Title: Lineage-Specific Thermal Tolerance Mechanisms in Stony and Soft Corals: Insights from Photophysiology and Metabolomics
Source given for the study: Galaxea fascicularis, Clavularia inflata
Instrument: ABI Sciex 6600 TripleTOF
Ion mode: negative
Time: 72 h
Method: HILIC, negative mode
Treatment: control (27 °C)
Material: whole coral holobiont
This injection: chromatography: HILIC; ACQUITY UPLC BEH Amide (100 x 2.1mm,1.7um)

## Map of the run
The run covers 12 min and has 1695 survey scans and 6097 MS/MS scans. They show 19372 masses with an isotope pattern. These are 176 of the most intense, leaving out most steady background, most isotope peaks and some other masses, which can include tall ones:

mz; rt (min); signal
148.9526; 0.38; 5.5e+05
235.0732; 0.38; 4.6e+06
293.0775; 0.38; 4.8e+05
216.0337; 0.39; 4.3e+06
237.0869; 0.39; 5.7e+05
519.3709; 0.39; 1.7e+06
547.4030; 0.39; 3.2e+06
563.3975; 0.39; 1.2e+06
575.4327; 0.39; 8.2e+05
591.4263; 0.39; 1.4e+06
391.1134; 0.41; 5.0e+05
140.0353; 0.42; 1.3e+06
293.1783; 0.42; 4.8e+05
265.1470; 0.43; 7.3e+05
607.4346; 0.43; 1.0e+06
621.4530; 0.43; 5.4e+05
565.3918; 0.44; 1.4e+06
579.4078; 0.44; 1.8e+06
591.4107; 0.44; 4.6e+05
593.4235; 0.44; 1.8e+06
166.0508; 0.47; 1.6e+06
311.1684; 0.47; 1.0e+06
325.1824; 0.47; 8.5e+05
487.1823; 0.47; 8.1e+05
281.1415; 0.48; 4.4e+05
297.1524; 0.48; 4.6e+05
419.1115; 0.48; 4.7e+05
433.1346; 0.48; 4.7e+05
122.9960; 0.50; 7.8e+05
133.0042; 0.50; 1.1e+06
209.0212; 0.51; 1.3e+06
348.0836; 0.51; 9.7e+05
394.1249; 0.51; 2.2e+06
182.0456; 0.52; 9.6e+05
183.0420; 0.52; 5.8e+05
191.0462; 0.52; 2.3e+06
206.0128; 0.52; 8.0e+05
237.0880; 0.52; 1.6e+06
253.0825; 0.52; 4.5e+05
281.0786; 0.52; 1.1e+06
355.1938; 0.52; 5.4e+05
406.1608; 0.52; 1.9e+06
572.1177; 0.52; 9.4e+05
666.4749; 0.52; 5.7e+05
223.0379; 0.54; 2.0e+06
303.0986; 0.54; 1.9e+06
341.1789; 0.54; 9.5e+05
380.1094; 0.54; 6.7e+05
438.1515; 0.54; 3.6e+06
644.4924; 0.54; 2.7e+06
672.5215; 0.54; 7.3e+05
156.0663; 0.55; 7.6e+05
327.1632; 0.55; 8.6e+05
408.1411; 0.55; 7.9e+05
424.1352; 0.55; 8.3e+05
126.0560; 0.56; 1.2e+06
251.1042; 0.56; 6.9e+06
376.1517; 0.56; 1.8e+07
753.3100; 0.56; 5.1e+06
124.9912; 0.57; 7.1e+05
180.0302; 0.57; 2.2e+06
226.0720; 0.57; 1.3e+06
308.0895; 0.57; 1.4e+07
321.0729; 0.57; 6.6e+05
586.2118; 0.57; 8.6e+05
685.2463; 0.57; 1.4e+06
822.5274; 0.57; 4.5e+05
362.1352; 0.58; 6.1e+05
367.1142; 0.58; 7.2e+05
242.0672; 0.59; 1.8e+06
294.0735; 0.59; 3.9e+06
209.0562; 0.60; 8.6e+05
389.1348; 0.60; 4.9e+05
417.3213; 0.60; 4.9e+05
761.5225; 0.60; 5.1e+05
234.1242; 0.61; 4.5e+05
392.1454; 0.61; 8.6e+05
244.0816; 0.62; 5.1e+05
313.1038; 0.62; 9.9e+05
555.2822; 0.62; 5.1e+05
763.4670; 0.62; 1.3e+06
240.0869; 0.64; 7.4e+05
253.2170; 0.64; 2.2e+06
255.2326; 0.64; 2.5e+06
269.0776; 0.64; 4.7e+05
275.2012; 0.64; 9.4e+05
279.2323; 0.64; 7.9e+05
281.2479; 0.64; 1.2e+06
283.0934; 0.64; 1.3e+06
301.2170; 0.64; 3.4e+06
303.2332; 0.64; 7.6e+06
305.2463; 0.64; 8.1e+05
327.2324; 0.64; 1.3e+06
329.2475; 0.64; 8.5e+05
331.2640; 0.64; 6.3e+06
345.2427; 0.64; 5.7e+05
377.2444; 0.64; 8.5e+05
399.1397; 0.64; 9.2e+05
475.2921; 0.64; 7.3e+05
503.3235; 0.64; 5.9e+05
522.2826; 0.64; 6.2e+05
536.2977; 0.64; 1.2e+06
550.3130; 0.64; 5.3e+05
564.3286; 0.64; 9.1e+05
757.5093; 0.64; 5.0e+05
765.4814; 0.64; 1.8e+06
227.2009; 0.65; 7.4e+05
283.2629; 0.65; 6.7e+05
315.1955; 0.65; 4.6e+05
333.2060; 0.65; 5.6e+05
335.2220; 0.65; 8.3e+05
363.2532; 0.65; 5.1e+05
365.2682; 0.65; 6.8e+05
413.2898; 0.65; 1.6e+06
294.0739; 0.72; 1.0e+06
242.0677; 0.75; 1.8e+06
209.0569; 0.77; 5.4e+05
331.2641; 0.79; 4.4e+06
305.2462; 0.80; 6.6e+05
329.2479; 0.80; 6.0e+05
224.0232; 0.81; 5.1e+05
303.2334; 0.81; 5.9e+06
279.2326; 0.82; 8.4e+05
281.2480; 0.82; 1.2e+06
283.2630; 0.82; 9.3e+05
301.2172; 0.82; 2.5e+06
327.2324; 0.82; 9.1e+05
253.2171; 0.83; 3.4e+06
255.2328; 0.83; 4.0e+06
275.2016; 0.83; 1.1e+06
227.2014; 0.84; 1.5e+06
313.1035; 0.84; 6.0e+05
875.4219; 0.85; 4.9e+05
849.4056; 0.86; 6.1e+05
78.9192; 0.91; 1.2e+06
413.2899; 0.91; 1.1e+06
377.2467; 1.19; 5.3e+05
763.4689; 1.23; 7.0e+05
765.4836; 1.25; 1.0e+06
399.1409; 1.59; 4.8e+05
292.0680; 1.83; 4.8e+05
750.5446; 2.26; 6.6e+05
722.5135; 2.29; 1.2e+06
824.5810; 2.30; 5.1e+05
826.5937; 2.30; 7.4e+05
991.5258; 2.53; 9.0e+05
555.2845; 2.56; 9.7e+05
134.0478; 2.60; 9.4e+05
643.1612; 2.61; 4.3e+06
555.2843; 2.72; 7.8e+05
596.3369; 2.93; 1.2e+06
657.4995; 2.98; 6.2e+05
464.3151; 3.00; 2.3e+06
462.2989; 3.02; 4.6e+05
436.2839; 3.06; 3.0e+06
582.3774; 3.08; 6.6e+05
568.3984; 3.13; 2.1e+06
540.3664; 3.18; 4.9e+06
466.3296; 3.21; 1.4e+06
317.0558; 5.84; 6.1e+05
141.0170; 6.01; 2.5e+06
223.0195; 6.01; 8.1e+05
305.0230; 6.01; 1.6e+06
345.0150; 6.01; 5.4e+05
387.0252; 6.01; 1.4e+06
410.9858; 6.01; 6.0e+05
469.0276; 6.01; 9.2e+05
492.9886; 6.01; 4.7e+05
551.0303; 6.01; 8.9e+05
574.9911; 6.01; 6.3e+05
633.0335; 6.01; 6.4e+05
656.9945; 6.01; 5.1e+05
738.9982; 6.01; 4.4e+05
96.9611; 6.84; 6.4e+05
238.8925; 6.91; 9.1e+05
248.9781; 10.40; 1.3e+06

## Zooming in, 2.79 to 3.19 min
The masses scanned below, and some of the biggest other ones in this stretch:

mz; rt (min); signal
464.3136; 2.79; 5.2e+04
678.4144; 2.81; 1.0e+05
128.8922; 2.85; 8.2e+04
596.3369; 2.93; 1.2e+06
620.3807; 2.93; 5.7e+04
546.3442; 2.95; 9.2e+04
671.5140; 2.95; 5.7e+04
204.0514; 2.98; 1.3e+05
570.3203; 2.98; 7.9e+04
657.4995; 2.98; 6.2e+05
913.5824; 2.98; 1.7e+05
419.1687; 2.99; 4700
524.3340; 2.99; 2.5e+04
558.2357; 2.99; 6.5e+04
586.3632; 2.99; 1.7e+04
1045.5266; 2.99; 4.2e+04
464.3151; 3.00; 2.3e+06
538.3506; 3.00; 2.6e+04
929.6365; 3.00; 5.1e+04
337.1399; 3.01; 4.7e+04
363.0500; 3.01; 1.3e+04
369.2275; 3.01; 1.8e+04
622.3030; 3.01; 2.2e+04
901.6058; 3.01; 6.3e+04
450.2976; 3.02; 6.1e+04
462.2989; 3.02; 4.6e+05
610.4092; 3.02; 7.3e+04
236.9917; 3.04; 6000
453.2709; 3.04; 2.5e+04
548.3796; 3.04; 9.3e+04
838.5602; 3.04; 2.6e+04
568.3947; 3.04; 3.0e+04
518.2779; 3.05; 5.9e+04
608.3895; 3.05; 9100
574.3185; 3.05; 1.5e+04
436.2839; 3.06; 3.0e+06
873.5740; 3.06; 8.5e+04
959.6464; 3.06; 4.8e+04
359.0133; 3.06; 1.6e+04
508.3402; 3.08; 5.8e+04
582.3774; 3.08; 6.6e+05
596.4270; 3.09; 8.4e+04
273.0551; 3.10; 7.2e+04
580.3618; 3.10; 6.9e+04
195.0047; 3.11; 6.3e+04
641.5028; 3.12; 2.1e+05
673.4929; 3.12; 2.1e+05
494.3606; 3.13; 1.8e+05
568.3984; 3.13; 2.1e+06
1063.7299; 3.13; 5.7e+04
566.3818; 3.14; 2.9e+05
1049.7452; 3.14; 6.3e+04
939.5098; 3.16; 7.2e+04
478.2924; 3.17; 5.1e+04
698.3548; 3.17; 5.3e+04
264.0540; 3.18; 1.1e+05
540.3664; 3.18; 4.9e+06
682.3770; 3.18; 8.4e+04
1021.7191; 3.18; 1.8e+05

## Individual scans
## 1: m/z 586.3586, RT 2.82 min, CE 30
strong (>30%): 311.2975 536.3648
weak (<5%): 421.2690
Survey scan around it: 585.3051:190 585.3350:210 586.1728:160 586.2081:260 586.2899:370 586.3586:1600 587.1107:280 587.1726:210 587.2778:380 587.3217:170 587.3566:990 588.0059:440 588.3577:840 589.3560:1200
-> Best ion formula, uncertain: C28H58ClNO7P-. A better scan would help confirm this.

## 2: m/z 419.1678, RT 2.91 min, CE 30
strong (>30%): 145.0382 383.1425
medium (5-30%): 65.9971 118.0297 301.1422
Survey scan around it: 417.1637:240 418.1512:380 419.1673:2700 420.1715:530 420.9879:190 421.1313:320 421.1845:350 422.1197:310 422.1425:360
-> Ranked ion formulas (unconfirmed): C17H27N2O10- 0.15.

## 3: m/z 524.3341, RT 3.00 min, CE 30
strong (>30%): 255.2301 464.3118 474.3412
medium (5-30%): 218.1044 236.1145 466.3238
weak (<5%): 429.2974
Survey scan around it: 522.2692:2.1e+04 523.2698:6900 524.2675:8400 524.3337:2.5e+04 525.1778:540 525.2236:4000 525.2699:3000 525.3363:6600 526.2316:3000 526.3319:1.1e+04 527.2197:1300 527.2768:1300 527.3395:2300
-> Losses from the precursor: C2H4O2 to 464.3118. Best ion formula, uncertain: C25H51NO8P-. This ion alone may not settle the call.

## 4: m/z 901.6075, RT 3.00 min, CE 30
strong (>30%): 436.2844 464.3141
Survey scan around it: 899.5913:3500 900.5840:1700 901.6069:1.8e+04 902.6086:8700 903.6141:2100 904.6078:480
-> Best ion formula, uncertain: C44H91N2O12P2-. This ion alone may not settle the call.

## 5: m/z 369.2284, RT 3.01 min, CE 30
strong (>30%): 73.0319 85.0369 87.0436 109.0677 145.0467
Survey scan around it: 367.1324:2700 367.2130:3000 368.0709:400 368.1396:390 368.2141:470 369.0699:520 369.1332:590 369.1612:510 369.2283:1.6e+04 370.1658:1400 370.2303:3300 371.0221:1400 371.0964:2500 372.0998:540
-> Best ion formula, uncertain: C20H33O6-. Much of the strong signal is not assigned to this ion.

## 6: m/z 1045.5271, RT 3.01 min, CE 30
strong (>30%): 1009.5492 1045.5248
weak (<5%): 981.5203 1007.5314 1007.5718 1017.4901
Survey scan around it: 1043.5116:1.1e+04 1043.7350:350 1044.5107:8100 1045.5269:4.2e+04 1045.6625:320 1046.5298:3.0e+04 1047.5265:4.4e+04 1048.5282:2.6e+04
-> Losses from the precursor: C2H4 to 1017.4901, HCl to 1009.5492, CH2O2 + H2O to 981.5203.

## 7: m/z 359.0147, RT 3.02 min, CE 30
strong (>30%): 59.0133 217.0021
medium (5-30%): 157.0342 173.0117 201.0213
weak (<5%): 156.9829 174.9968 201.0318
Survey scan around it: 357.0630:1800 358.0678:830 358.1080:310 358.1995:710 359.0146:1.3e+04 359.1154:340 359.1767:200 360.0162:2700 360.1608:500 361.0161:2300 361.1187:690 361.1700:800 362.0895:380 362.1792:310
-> Fragments with one fitting formula: 59.0133 C2H3O2-. Ranked ion formulas (unconfirmed): C16H11N2O4S2- 0.26.

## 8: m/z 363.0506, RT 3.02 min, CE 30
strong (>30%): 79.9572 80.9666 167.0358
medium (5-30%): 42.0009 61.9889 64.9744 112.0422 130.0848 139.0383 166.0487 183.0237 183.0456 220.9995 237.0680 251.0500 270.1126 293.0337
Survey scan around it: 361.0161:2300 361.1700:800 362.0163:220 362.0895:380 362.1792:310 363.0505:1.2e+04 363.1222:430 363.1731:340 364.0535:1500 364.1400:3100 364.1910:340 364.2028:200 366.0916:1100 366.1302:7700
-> Fragments with one fitting formula: 112.0422 C5H6NO2-. Ranked ion formulas (unconfirmed): C12H15N2O9S- 0.27.

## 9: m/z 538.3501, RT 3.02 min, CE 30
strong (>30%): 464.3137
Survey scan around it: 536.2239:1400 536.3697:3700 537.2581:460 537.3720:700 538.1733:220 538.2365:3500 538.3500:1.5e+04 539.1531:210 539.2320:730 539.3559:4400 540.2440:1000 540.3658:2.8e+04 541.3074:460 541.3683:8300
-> Ranked ion formulas (unconfirmed): C26H53NO8P- 0.82; C33H48NO5- 0.11.

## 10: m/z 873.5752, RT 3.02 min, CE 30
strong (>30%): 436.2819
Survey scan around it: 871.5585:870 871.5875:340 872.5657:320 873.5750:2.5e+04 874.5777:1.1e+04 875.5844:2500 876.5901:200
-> Probably LPE O-16:1, C21H44NO6P, as [2M-H]-. This ion alone may not settle the call.

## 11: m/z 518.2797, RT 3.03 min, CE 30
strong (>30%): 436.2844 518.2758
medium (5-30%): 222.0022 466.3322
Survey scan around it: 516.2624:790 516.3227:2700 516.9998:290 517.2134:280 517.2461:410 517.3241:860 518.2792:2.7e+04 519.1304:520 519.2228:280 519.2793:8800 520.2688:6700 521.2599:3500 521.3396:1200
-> Ranked ion formulas (unconfirmed): C25H46NO6P2- 0.46.

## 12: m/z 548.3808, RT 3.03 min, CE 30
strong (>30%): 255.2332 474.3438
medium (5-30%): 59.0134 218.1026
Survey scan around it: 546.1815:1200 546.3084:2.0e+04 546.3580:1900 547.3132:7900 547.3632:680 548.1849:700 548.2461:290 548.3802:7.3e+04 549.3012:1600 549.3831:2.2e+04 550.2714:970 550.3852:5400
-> Fragments with one fitting formula: 59.0134 C2H3O2-. Ranked ion formulas (unconfirmed): C28H54NO9- 0.61.

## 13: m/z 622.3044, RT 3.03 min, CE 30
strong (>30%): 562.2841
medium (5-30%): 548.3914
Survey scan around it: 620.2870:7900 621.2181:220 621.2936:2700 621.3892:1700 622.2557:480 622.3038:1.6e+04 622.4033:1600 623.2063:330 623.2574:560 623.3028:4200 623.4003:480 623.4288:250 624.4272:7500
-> Losses from the precursor: C2H4O2 to 562.2841. Ranked ion formulas (unconfirmed): C32H50NO7P2- 0.32.

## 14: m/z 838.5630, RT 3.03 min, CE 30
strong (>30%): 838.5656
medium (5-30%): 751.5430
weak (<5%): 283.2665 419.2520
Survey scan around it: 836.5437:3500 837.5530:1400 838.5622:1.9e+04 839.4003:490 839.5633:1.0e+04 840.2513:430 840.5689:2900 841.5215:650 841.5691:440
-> Composition C46H81NO10P-; not identified further. A better scan would help confirm this.

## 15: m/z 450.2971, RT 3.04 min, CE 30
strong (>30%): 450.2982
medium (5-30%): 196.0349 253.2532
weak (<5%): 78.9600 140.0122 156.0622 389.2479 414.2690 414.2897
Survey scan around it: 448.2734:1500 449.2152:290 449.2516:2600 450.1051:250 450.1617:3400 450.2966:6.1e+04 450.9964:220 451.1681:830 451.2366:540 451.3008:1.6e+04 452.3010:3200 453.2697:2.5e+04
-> Composition C22H45NO6P-; not identified further. Class: Glycerophospholipids.

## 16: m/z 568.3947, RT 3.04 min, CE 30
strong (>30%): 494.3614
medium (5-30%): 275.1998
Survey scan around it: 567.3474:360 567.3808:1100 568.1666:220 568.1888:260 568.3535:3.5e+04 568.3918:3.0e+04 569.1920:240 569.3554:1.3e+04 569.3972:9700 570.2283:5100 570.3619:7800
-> Ion C28H59NO8P-, likely [M+CH3COO]- of C26H56NO6P; structure open. Class: Glycerophospholipids. A better scan would help confirm this. The spectrum may be mixed.

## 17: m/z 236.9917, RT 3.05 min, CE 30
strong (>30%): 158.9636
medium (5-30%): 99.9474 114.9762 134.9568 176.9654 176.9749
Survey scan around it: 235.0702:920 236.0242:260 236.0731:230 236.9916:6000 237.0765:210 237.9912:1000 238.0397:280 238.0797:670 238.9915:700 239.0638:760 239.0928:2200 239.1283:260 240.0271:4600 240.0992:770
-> Likely inorganic or metal-containing ion.

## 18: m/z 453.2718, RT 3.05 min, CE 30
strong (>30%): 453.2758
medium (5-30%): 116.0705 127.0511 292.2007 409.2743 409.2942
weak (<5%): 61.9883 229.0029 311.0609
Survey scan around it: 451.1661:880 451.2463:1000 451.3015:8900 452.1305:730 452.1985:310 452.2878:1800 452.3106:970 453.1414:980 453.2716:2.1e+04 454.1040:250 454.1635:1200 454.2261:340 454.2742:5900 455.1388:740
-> Fragments with one fitting formula: 116.0705 C5H10NO2-. Ranked ion formulas (unconfirmed): C22H37N4O6- 0.10.

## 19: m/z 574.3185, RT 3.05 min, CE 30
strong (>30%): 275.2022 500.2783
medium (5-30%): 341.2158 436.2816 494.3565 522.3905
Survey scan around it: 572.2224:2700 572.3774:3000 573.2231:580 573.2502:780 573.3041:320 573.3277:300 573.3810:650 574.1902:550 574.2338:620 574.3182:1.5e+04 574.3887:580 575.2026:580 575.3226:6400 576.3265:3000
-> Best ion formula, uncertain: C28H49NO9P-. Class: Glycerophospholipids.

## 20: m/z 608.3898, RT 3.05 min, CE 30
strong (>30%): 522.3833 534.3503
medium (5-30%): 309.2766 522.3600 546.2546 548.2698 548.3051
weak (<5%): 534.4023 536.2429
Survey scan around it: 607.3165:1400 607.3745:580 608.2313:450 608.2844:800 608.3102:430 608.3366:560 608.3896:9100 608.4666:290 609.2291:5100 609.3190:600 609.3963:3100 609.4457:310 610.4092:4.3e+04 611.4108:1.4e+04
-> Ranked ion formulas (unconfirmed): C30H59NO9P- 0.53.

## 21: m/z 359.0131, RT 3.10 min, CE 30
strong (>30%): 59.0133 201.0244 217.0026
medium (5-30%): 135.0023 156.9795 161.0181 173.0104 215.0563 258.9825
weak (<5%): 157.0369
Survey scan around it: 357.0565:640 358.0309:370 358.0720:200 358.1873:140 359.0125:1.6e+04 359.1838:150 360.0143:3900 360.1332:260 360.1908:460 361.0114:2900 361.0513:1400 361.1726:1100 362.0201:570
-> Fragments with one fitting formula: 59.0133 C2H3O2-. Ranked ion formulas (unconfirmed): C11H11N4O6S2- 0.13.

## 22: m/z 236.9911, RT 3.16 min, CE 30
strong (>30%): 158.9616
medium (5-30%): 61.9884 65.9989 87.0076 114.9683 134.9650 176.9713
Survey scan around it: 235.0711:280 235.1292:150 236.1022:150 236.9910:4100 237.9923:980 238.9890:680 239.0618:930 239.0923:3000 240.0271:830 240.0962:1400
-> Likely inorganic or metal-containing ion.

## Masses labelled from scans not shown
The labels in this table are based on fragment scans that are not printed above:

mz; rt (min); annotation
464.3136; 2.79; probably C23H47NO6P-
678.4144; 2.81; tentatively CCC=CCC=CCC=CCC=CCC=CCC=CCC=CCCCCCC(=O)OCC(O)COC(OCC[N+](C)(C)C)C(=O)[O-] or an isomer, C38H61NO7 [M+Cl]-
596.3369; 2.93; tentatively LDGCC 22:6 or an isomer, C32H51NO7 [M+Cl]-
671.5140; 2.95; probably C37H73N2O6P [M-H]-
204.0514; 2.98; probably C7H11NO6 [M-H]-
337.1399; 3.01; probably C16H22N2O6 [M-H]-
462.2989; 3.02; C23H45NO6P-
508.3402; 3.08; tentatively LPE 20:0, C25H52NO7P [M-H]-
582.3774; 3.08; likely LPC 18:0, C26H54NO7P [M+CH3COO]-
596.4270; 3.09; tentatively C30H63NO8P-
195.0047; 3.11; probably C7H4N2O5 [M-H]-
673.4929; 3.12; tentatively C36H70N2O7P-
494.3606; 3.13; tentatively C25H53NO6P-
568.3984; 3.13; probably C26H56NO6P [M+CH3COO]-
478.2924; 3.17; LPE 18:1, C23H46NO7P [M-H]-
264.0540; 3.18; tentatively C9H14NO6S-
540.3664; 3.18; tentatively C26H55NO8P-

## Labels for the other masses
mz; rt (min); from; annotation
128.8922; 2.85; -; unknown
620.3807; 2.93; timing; probably [M+CH3COO]- of the molecule that gives 596.3369 (tentatively LDGCC 22:6 or an isomer)
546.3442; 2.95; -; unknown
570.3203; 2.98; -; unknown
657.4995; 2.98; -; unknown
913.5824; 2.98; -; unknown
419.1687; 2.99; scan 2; unknown
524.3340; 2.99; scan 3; tentatively C25H51NO8P-, which with 464.3151 and 929.6365 fits [M+CH3COO]- of C23H48NO6P
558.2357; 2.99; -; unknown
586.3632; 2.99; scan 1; tentatively C28H58ClNO7P-
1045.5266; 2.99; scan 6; unknown
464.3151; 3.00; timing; probably [M-H]- of the molecule that gives 524.3340 (tentatively C23H48NO6P)
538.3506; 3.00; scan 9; unknown
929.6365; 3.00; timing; probably [2M-H]- of the molecule that gives 524.3340 (tentatively C23H48NO6P)
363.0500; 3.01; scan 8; unknown
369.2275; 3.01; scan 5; tentatively C20H33O6- (the spectrum may be mixed)
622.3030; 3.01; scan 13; unknown
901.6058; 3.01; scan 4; tentatively C44H91N2O12P2-
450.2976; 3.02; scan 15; C22H45NO6P-
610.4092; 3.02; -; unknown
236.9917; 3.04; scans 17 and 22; probably an inorganic or metal-containing ion
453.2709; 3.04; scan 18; unknown
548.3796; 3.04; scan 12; unknown
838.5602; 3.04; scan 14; probably C46H81NO10P-
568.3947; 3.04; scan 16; probably C26H56NO6P [M+CH3COO]- (the spectrum may be mixed)
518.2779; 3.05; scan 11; unknown
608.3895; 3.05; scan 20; unknown
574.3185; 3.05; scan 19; tentatively C28H49NO9P-
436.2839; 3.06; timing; probably [M-H]- of the molecule that gives 873.5740 (likely LPE O-16:1)
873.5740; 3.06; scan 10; likely LPE O-16:1, C21H44NO6P [2M-H]-
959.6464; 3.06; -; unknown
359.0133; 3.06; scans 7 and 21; unknown
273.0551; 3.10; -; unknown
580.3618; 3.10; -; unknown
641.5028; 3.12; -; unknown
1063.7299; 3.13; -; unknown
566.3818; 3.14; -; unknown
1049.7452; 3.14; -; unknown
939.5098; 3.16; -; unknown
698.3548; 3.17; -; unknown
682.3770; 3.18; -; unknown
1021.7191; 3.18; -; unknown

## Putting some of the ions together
- At 2.93 min, 2 masses probably come from one molecule, tentatively LDGCC 22:6 or an isomer (C32H51NO7): 596.3369 [M+Cl]- and 620.3807 [M+CH3COO]-.
- At 2.99 min, 3 masses probably come from one molecule, C23H48NO6P: 524.3340 [M+CH3COO]-, 464.3151 [M-H]- and 929.6365 [2M-H]-.
- At 3.06 min, 2 masses probably come from one molecule, likely LPE O-16:1 (C21H44NO6P): 873.5740 [2M-H]- and 436.2839 [M-H]-.